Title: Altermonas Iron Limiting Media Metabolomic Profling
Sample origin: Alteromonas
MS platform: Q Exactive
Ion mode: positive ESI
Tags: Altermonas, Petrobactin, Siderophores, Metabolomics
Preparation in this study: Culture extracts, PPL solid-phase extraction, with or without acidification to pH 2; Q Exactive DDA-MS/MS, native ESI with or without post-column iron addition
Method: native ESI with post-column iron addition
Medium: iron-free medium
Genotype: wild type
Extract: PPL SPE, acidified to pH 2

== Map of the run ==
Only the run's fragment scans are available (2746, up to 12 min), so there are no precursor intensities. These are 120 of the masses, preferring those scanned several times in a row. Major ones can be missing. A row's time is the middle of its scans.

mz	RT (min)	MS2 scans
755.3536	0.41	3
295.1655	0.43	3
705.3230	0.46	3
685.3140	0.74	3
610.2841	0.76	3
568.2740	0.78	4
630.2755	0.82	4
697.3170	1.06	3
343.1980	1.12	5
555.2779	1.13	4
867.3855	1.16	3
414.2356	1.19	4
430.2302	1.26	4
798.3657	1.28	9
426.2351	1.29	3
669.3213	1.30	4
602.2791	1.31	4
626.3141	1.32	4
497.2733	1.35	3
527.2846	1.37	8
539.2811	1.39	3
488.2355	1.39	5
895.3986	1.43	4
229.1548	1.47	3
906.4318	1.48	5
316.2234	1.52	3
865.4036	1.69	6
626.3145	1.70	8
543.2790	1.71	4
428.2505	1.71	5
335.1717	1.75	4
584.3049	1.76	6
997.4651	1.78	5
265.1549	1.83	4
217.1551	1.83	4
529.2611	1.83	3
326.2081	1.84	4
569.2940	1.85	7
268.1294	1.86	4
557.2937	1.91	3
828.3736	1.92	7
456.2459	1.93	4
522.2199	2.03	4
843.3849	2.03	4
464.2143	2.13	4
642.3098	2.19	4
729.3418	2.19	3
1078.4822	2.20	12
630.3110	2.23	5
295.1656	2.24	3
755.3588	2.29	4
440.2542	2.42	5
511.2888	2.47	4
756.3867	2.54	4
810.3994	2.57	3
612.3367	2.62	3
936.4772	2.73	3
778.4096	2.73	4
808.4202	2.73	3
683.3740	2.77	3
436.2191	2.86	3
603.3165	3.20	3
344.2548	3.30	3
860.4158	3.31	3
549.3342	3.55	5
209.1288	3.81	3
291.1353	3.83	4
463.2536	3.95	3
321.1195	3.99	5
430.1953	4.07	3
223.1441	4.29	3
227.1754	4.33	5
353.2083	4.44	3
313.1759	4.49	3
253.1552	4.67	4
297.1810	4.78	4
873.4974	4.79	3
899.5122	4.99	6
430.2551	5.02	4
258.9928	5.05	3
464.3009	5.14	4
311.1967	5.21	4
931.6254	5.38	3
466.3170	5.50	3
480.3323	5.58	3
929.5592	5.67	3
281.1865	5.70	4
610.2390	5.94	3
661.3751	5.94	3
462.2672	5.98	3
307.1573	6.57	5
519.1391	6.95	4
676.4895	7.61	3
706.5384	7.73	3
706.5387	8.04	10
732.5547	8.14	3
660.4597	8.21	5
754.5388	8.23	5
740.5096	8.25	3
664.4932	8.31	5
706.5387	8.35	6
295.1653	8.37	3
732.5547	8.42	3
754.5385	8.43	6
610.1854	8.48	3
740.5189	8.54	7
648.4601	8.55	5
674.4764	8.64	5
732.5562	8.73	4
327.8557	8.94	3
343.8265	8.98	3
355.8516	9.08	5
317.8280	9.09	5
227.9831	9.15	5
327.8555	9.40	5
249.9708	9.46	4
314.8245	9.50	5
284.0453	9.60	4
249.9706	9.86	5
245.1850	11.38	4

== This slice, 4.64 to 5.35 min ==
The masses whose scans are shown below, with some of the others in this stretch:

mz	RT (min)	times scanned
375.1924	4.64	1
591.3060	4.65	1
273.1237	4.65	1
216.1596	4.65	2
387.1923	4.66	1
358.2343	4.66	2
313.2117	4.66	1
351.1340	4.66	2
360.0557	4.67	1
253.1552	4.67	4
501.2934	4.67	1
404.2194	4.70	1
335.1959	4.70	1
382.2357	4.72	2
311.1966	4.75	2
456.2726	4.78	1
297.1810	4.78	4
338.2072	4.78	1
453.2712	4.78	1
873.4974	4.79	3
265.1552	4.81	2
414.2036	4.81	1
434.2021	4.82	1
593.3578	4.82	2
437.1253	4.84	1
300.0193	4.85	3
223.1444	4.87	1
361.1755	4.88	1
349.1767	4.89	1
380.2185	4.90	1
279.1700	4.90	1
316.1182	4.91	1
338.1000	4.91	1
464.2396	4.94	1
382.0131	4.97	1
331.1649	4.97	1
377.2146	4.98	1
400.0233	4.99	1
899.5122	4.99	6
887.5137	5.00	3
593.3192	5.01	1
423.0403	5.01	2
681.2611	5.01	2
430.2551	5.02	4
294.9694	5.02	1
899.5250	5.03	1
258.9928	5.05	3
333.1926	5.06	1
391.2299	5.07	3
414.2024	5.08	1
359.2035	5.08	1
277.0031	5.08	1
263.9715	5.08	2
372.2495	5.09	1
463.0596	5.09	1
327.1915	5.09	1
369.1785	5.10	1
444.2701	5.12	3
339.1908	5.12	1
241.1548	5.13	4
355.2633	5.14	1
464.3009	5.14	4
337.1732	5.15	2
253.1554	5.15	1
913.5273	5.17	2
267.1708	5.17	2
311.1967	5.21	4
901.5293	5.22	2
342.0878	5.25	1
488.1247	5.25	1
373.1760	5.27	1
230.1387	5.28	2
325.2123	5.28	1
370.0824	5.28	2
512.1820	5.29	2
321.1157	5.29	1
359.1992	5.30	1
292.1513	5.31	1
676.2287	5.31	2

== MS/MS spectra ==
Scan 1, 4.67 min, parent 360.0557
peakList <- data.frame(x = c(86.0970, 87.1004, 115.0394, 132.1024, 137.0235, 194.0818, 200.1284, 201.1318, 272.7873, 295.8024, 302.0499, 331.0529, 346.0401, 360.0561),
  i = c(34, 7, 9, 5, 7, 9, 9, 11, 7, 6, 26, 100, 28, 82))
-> Formula candidates: C13H14NO11+ 0.85. If C13H14NO11+: fragment formulas: 346.0401 C12H12NO11+, 302.0499 C11H12NO9+, 194.0818 C10H12NO3+, 137.0235 C7H5O3+, 115.0394 C5H7O3+.

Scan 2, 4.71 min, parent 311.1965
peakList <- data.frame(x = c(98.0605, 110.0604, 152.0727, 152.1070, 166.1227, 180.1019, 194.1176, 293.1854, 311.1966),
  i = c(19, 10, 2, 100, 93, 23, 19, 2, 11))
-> Likely formula C16H26N2O4 ([M+H]+, ion C16H27N2O4+). (p = 0.81). Likely class: Carboxylic acids and derivatives.
Peaks: 98.0605 = C5H8NO+; 110.0604 = C6H8NO+; 152.1070 = C9H14NO+ (C7H13NO3 lost); 166.1227 = C10H16NO+ (C6H11NO3 lost); 180.1019 = C10H14NO2+ (C6H13NO2 lost); 194.1176 = C11H16NO2+ (C5H11NO2 lost); 311.1966 = C16H27N2O4+ (precursor)

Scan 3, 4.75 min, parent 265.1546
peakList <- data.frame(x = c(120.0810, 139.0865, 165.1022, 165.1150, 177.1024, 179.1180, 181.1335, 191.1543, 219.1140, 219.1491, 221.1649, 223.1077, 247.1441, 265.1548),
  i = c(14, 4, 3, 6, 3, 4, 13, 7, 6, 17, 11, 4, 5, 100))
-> Ion formula C14H21N2O3+; adduct and structure open. (p = 0.99).
Peaks: 120.0810 = C8H10N+ (C6H11NO3 lost); 139.0865 = C7H11N2O+ (C7H10O2 lost); 165.1022 = C9H13N2O+ (C5H8O2 lost); 165.1150 = C10H15NO+•; 177.1024 = C10H13N2O+ (C4H8O2 lost); 179.1180 = C10H15N2O+ (C4H6O2 lost); 181.1335 = C10H17N2O+ (C4H4O2 lost); 191.1543 = C12H19N2+ (C2H2O3 lost); 219.1140 = C12H15N2O2+ (C2H6O lost); 219.1491 = C13H19N2O+ (CH2O2 lost); 221.1649 = C13H21N2O+ (CO2 lost); 223.1077 = C11H15N2O3+ (C3H6 lost); 247.1441 = C14H19N2O2+ (H2O lost); 265.1548 = C14H21N2O3+ (precursor)

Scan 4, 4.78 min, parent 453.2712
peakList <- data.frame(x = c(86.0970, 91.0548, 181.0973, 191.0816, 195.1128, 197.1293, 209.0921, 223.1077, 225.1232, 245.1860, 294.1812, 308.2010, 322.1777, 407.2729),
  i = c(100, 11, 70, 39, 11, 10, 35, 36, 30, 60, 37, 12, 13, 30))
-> Small ions: 91.0548 C7H7+, 86.0970 C5H12N+. Formula candidates: C22H37N4O6+ 0.20.

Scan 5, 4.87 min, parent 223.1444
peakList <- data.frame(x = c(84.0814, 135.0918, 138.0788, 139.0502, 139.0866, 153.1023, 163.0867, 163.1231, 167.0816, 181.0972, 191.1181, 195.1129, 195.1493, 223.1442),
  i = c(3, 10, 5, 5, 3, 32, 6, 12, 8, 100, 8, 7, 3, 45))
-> Ion formula C12H19N2O2+; adduct and structure open. (p = 0.99).
Peaks: 135.0918 = C8H11N2+ (C4H8O2 lost); 139.0502 = C6H7N2O2+ (C6H12 lost); 153.1023 = C8H13N2O+ (C4H6O lost); 163.0867 = C9H11N2O+ (C3H8O lost); 163.1231 = C10H15N2+ (C2H4O2 lost); 167.0816 = C8H11N2O2+ (C4H8 lost); 181.0972 = C9H13N2O2+ (C3H6 lost); 191.1181 = C11H15N2O+ (CH4O lost); 195.1129 = C10H15N2O2+ (C2H4 lost); 223.1442 = C12H19N2O2+ (precursor)

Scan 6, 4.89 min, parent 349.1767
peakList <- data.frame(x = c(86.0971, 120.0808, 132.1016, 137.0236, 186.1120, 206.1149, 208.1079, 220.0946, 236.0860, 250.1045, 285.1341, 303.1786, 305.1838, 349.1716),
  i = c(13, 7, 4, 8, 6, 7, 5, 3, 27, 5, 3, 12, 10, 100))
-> Small ions: 120.0808 C8H10N+, 86.0971 C5H12N+.

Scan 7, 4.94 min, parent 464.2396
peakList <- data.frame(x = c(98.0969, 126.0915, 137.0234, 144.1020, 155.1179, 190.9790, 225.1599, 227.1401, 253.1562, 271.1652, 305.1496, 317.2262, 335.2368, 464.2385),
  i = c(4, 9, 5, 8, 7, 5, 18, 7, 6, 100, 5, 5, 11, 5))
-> Small ions: 144.1020 C7H14NO2+, 126.0915 C7H12NO+. Formula candidates: C23H34N3O7+ 0.24.

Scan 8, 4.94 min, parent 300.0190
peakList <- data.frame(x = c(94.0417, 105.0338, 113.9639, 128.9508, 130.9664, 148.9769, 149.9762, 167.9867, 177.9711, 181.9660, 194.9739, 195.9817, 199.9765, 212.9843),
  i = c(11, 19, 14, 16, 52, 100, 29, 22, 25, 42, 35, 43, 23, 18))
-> Likely inorganic or metal-containing ion. (p = 0.80)

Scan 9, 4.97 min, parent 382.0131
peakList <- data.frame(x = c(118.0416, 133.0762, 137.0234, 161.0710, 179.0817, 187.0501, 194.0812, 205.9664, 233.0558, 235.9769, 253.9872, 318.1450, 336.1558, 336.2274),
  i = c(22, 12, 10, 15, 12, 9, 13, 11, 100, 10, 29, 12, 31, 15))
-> Small ions: 133.0762 C8H9N2+.

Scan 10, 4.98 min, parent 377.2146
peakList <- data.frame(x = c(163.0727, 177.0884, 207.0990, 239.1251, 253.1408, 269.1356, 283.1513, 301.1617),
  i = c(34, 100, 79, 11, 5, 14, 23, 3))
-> Level 2: C14H28N6O6 | [M+H]+ | COCN(CO)c1nc(N(COC)COC)nc(N(COC)COC)n1 Stereochemistry is not determined.
Peaks: 163.0727 = C6H7N6+; 177.0884 = C7H9N6+; 207.0990 = C8H11N6O+; 239.1251 = C8H19N2O6+ (C6H10N4 lost); 253.1408 = C9H21N2O6+ (C5H8N4 lost); 283.1513 = C11H19N6O3+; 301.1617 = C11H21N6O4+ (C3H8O2 lost)

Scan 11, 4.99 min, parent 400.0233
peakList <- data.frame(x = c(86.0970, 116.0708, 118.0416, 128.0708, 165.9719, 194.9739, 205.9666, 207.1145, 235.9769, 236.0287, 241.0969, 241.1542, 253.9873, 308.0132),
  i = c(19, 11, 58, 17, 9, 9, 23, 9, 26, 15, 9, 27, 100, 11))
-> Small ions: 128.0708 C6H10NO2+, 116.0708 C5H10NO2+, 86.0970 C5H12N+.

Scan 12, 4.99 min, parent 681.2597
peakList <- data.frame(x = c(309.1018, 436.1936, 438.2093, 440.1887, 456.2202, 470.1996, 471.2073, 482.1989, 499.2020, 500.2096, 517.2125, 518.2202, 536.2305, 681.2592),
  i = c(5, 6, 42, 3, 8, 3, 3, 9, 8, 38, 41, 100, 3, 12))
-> Formula candidates: C34H41N4O9S+ 0.11.

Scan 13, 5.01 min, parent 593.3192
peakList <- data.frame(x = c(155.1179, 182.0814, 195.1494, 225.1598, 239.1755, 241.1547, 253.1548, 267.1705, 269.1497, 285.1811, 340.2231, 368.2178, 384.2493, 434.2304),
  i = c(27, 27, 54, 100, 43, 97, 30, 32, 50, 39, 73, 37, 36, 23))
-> Tentative composition C29H45N4O9+. A better scan would help confirm this. (p = 0.72).
Peaks: 155.1179 = C8H15N2O+; 182.0814 = C9H12NO3+; 195.1494 = C11H19N2O+; 225.1598 = C12H21N2O2+; 239.1755 = C13H23N2O2+; 241.1547 = C12H21N2O3+; 253.1548 = C13H21N2O3+; 267.1705 = C14H23N2O3+; 269.1497 = C13H21N2O4+; 285.1811 = C14H25N2O4+; 340.2231 = C17H30N3O4+; 368.2178 = C18H30N3O5+; 384.2493 = C19H34N3O5+

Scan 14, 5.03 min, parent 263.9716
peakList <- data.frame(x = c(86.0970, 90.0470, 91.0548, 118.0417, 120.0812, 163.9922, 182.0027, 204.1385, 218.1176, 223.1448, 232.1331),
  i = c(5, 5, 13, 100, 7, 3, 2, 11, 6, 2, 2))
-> Unknown.

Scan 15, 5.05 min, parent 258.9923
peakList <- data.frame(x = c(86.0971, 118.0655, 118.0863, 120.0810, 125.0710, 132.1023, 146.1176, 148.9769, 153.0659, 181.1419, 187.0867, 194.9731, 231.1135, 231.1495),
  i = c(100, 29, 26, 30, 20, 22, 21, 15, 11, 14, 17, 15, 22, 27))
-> Not annotated.

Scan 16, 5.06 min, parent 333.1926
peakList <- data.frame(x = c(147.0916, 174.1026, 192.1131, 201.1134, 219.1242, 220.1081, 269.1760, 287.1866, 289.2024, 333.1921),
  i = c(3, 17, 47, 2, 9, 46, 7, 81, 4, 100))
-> Likely formula C17H24N4O3 ([M+H]+, ion C17H25N4O3+). (p = 0.88). Likely class: Carboxylic acids and derivatives.
Peaks: 174.1026 = C10H12N3+ (C7H13NO3 lost); 192.1131 = C10H14N3O+ (C7H11NO2 lost); 219.1242 = C11H15N4O+ (C6H10O2 lost); 220.1081 = C11H14N3O2+ (C6H11NO lost); 269.1760 = C16H21N4+ (CH2O2 + H2O lost); 287.1866 = C16H23N4O+ (CH2O2 lost); 289.2024 = C16H25N4O+ (CO2 lost); 333.1921 = C17H25N4O3+ (precursor)

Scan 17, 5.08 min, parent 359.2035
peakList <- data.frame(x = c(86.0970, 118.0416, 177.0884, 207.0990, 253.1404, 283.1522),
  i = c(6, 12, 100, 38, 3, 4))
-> Tentative composition C14H27N6O5+. This ion alone may not settle the call. (p = 0.67).
Peaks: 86.0970 = C5H12N+; 118.0416 = C8H6O+•; 177.0884 = C7H9N6+; 283.1522 = C11H19N6O3+ (C3H8O2 lost)

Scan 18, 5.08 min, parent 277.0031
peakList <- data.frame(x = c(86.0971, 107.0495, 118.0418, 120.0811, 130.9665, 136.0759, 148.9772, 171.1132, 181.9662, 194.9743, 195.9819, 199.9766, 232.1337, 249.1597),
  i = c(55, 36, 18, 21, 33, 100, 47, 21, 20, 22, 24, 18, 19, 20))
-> Small ions: 107.0495 C7H7O+.

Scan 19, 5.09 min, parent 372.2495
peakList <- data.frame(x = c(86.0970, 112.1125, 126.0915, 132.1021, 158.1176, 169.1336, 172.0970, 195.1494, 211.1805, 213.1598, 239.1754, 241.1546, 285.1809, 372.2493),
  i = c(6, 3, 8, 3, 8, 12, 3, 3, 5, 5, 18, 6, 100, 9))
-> Tentative composition C18H34N3O5+. A better scan would help confirm this. (p = 0.80).
Peaks: 86.0970 = C5H12N+; 126.0915 = C7H12NO+; 158.1176 = C8H16NO2+; 169.1336 = C9H17N2O+; 211.1805 = C12H23N2O+ (C6H11NO4 lost); 213.1598 = C11H21N2O2+ (C7H13NO3 lost); 239.1754 = C13H23N2O2+ (C5H11NO3 lost); 241.1546 = C12H21N2O3+ (C6H13NO2 lost); 285.1809 = C14H25N2O4+ (C4H9NO lost); 372.2493 = C18H34N3O5+ (precursor)

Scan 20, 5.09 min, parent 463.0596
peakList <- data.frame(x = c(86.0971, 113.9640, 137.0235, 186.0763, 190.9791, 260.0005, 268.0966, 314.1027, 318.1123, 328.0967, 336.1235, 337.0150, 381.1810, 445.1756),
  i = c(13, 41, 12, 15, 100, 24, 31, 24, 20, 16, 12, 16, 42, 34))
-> Small ions: 86.0971 C5H12N+.

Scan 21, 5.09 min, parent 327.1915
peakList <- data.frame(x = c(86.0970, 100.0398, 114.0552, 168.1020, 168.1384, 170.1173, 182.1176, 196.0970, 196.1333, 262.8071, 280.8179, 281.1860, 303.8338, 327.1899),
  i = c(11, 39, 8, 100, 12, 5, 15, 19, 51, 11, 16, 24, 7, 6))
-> Likely formula C16H26N2O5 ([M+H]+, ion C16H27N2O5+). (p = 0.87).
Peaks: 86.0970 = C5H12N+; 100.0398 = C4H6NO2+; 114.0552 = C5H8NO2+; 168.1020 = C9H14NO2+ (C7H13NO3 lost); 168.1384 = C10H18NO+ (C6H9NO4 lost); 170.1173 = C9H16NO2+ (C7H11NO3 lost); 182.1176 = C10H16NO2+ (C6H11NO3 lost); 196.0970 = C10H14NO3+ (C6H13NO2 lost); 196.1333 = C11H18NO2+ (C5H9NO3 lost); 281.1860 = C15H25N2O3+ (CH2O2 lost); 327.1899 = C16H27N2O5+ (precursor)

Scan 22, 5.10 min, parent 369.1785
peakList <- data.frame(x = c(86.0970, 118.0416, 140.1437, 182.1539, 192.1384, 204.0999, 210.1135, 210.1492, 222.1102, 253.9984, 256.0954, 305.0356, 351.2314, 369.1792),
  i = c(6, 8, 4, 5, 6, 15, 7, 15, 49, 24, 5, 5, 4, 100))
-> Likely formula C19H26N2O4 ([M+Na]+, ion C19H26N2NaO4+). (p = 0.86).
Peaks: 86.0970 = C5H12N+; 118.0416 = C8H6O+•; 140.1437 = C9H18N+; 182.1539 = C11H20NO+ (C8H6NNaO3 lost); 192.1384 = C12H18NO+ (C7H8NNaO3 lost); 204.0999 = C10H15NNaO2+ (C9H11NO2 lost); 210.1135 = C11H16NO3+ (C8H10NNaO lost); 210.1492 = C12H20NO2+ (C7H6NNaO2 lost); 222.1102 = C10H17NNaO3+ (C9H9NO lost); 256.0954 = C13H15NNaO3+ (C6H11NO lost); 369.1792 = C19H26N2NaO4+ (precursor)

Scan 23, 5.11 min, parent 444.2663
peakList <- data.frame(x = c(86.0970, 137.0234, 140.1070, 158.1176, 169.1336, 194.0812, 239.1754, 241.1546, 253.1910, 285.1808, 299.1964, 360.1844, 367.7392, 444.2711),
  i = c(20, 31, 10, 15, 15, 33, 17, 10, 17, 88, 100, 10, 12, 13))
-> Small ions: 86.0970 C5H12N+.

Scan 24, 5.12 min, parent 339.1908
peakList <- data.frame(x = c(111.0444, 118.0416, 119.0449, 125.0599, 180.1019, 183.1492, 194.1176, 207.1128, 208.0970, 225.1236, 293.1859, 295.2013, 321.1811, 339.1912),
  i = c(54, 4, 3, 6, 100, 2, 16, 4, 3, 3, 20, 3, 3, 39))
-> Likely formula C17H26N2O5 ([M+H]+, ion C17H27N2O5+). (p = 0.90). Likely class: Carboxylic acids and derivatives.
Peaks: 111.0444 = C6H7O2+; 125.0599 = C7H9O2+; 180.1019 = C10H14NO2+ (C7H13NO3 lost); 194.1176 = C11H16NO2+ (C6H11NO3 lost); 293.1859 = C16H25N2O3+ (CH2O2 lost); 339.1912 = C17H27N2O5+ (precursor)

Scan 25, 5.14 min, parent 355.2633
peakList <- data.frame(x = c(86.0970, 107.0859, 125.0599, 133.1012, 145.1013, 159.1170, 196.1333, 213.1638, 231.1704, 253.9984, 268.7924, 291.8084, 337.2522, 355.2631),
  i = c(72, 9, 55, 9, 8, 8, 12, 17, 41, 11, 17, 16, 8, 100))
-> Mass differences fit H2O to 337.2522. Small ions: 159.1170 C12H15+, 145.1013 C11H13+, 133.1012 C10H13+, 125.0599 C7H9O2+, 107.0859 C8H11+, 86.0970 C5H12N+.

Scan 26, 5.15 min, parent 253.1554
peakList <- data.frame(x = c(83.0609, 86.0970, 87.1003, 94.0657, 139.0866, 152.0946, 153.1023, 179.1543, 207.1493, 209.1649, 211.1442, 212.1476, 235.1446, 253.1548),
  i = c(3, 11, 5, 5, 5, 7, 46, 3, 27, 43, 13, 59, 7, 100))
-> Mass differences fit H2O to 235.1446, C2H2O to 211.1442, CO2 to 209.1649, CH2O2 to 207.1493. Small ions: 94.0657 C6H8N+, 86.0970 C5H12N+, 83.0609 C4H7N2+.

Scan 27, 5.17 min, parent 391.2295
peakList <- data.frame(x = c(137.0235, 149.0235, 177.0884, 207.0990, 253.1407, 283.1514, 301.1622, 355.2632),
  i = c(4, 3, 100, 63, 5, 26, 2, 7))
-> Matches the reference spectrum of Hexa(methoxymethyl)melamine. Formula C15H30N6O6, ion [M+H]+, structure COCN(COC)c1nc(N(COC)COC)nc(N(COC)COC)n1. Stereochemistry is not determined. Class: Organic nitrogen compounds > Organonitrogen compounds.
Peaks: 177.0884 = C7H9N6+; 207.0990 = C8H11N6O+; 253.1407 = C9H21N2O6+ (C6H10N4 lost); 301.1622 = C11H21N6O4+ (C4H10O2 lost)

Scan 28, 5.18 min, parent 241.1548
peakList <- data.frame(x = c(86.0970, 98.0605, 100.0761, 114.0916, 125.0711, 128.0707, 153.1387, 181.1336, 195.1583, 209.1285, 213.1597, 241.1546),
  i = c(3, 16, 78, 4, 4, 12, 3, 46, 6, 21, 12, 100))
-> Likely formula C12H20N2O3 ([M+H]+, ion C12H21N2O3+). (p = 0.86). Likely class: Carboxylic acids and derivatives.
Peaks: 98.0605 = C5H8NO+ (C7H13NO2 lost); 100.0761 = C5H10NO+ (C7H11NO2 lost); 114.0916 = C6H12NO+ (C6H9NO2 lost); 125.0711 = C6H9N2O+ (C6H12O2 lost); 128.0707 = C6H10NO2+ (C6H11NO lost); 181.1336 = C10H17N2O+ (C2H4O2 lost); 209.1285 = C11H17N2O2+ (CH4O lost); 213.1597 = C11H21N2O2+ (CO lost); 241.1546 = C12H21N2O3+ (precursor)
Possible structures for C12H20N2O3 [M+H]+ (probability): Gallaecimonamide B, COC12CCCN1C(=O)C(CC(C)C)NC2=O: 0.21; Methylcordysinin A, COC1CCC2C(=O)NC(CC(C)C)C(=O)N12: 0.13; other: 0.66

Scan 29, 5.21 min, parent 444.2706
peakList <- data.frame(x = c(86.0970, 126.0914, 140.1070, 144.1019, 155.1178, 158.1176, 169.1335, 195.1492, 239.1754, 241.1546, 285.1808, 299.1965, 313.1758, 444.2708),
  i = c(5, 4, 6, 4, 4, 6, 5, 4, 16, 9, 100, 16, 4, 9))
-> Likely formula C21H37N3O7 ([M+H]+, ion C21H38N3O7+). (p = 0.87). Likely class: Carboxylic acids and derivatives.
Peaks: 86.0970 = C5H12N+; 126.0914 = C7H12NO+; 140.1070 = C8H14NO+; 144.1019 = C7H14NO2+; 155.1178 = C8H15N2O+; 158.1176 = C8H16NO2+; 169.1335 = C9H17N2O+; 195.1492 = C11H19N2O+; 239.1754 = C13H23N2O2+; 241.1546 = C12H21N2O3+; 285.1808 = C14H25N2O4+ (C7H13NO3 lost); 299.1965 = C15H27N2O4+ (C6H11NO3 lost); 313.1758 = C15H25N2O5+ (C6H13NO2 lost); 444.2708 = C21H38N3O7+ (precursor)

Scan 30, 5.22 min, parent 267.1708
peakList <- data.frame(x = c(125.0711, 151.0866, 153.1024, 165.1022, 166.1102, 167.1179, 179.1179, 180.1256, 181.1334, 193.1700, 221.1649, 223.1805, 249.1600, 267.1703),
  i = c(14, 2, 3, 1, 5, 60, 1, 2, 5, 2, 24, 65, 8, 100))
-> Ion formula C14H23N2O3+; adduct and structure open. (p = 0.99). Likely class: Diazines.
Peaks: 125.0711 = C6H9N2O+ (C8H14O2 lost); 153.1024 = C8H13N2O+ (C6H10O2 lost); 167.1179 = C9H15N2O+ (C5H8O2 lost); 181.1334 = C10H17N2O+ (C4H6O2 lost); 221.1649 = C13H21N2O+ (CH2O2 lost); 223.1805 = C13H23N2O+ (CO2 lost); 249.1600 = C14H21N2O2+ (H2O lost); 267.1703 = C14H23N2O3+ (precursor)

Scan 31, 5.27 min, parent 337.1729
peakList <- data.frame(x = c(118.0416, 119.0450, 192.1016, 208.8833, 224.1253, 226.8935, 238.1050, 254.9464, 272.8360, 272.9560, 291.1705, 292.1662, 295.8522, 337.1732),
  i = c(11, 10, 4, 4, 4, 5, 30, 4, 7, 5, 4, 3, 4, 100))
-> Likely formula C15H26N2O5 ([M+Na]+, ion C15H26N2NaO5+). (p = 0.97). Likely class: Carboxylic acids and derivatives.
Peaks: 118.0416 = C8H6O+•; 119.0450 = C3H7N2O3+; 192.1016 = C11H14NO2+; 224.1253 = C10H19NNaO3+ (C5H7NO2 lost); 238.1050 = C10H17NNaO4+ (C5H9NO lost); 337.1732 = C15H26N2NaO5+ (precursor)
Possible structures for C15H26N2O5 [M+Na]+ (probability): CC(C)C(=O)C(=O)NC(C(=O)NC(C(=O)O)C(C)C)C(C)C (in silico): 0.12; CCCC(=O)C(=O)NC(C(=O)NC(C(=O)O)C(C)C)C(C)C (in silico): 0.03; other: 0.85

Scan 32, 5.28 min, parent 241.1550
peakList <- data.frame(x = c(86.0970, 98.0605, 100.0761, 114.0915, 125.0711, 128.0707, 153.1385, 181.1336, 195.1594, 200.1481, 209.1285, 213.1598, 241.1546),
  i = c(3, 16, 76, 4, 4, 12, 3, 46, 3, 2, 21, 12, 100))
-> Likely formula C12H20N2O3 ([M+H]+, ion C12H21N2O3+). (p = 0.86). Likely class: Carboxylic acids and derivatives.
Peaks: 98.0605 = C5H8NO+ (C7H13NO2 lost); 100.0761 = C5H10NO+ (C7H11NO2 lost); 114.0915 = C6H12NO+ (C6H9NO2 lost); 125.0711 = C6H9N2O+ (C6H12O2 lost); 128.0707 = C6H10NO2+ (C6H11NO lost); 181.1336 = C10H17N2O+ (C2H4O2 lost); 209.1285 = C11H17N2O2+ (CH4O lost); 213.1598 = C11H21N2O2+ (CO lost); 241.1546 = C12H21N2O3+ (precursor)
Possible structures for C12H20N2O3 [M+H]+ (probability): Gallaecimonamide B, COC12CCCN1C(=O)C(CC(C)C)NC2=O: 0.21; Methylcordysinin A, COC1CCC2C(=O)NC(CC(C)C)C(=O)N12: 0.13; other: 0.66

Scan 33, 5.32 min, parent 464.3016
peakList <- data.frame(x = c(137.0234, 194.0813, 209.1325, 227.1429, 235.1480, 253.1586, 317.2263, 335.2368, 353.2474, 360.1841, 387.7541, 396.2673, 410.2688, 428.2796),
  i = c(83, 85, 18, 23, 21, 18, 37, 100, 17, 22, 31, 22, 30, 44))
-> Ion formula C26H42NO6+; adduct and structure open. (p = 0.94). Likely class: Steroids and steroid derivatives. A better scan would help confirm this.
Peaks: 137.0234 = C7H5O3+; 194.0813 = C10H12NO3+; 209.1325 = C16H17+; 227.1429 = C16H19O+; 235.1480 = C18H19+; 253.1586 = C18H21O+; 317.2263 = C24H29+; 335.2368 = C24H31O+; 353.2474 = C24H33O2+; 410.2688 = C26H36NO3+ (3 H2O lost); 428.2796 = C26H38NO4+ (2 H2O lost)

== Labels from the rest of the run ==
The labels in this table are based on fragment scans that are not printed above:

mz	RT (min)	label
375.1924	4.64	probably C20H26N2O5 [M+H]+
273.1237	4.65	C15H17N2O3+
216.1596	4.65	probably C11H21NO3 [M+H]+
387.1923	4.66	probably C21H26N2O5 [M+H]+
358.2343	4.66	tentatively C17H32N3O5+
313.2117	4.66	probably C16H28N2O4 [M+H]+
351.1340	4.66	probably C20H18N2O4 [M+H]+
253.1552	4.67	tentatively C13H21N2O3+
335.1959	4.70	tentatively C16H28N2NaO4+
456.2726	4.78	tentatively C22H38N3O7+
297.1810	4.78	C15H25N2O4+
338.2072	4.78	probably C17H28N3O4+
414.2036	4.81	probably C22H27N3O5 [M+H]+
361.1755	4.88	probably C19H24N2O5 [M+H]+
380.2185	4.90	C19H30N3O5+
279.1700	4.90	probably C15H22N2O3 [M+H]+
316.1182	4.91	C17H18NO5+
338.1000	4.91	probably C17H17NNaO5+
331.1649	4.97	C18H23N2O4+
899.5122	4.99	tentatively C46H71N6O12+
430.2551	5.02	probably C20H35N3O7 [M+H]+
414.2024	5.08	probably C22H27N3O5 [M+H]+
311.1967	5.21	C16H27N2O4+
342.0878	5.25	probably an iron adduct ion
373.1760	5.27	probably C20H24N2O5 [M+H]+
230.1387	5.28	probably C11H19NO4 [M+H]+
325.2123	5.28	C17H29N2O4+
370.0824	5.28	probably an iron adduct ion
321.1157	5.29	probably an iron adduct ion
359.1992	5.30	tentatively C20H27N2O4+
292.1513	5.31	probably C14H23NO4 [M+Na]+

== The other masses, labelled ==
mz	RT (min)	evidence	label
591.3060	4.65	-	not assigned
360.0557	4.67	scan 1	not assigned
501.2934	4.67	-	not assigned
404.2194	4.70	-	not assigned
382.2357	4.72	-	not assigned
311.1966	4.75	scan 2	probably C16H26N2O4 [M+H]+
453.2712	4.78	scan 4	not assigned
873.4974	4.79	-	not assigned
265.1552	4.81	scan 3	C14H21N2O3+
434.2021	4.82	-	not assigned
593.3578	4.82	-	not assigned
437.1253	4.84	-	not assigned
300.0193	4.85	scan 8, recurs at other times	probably an inorganic or metal-containing ion (perhaps background, or a peak's tail)
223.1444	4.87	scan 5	C12H19N2O2+
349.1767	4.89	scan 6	not assigned
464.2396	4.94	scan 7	not assigned
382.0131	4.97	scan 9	not assigned
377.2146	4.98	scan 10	putatively COCN(CO)c1nc(N(COC)COC)nc(N(COC)COC)n1, C14H28N6O6 [M+H]+, usually a lab contaminant
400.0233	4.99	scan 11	not assigned
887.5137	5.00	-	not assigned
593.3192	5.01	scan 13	tentatively C29H45N4O9+
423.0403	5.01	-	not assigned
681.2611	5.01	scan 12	not assigned
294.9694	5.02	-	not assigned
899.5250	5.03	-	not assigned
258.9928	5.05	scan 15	not assigned
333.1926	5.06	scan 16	probably C17H24N4O3 [M+H]+
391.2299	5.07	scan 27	putatively Hexa(methoxymethyl)melamine, C15H30N6O6 [M+H]+, usually a lab contaminant
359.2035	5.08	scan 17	tentatively C14H27N6O5+
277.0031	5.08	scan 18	not assigned
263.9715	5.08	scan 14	not assigned
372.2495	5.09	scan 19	tentatively C18H34N3O5+
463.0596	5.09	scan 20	not assigned
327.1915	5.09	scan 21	probably C16H26N2O5 [M+H]+
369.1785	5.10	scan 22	probably C19H26N2O4 [M+Na]+
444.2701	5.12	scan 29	probably C21H37N3O7 [M+H]+
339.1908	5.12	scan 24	probably C17H26N2O5 [M+H]+
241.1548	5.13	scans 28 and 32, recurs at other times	probably C12H20N2O3 [M+H]+ (perhaps background, or a peak's tail)
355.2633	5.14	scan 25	not assigned
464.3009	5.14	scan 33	probably C26H42NO6+
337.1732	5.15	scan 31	probably C15H26N2O5 [M+Na]+
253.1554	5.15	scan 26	not assigned
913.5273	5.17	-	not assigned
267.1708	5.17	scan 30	C14H23N2O3+
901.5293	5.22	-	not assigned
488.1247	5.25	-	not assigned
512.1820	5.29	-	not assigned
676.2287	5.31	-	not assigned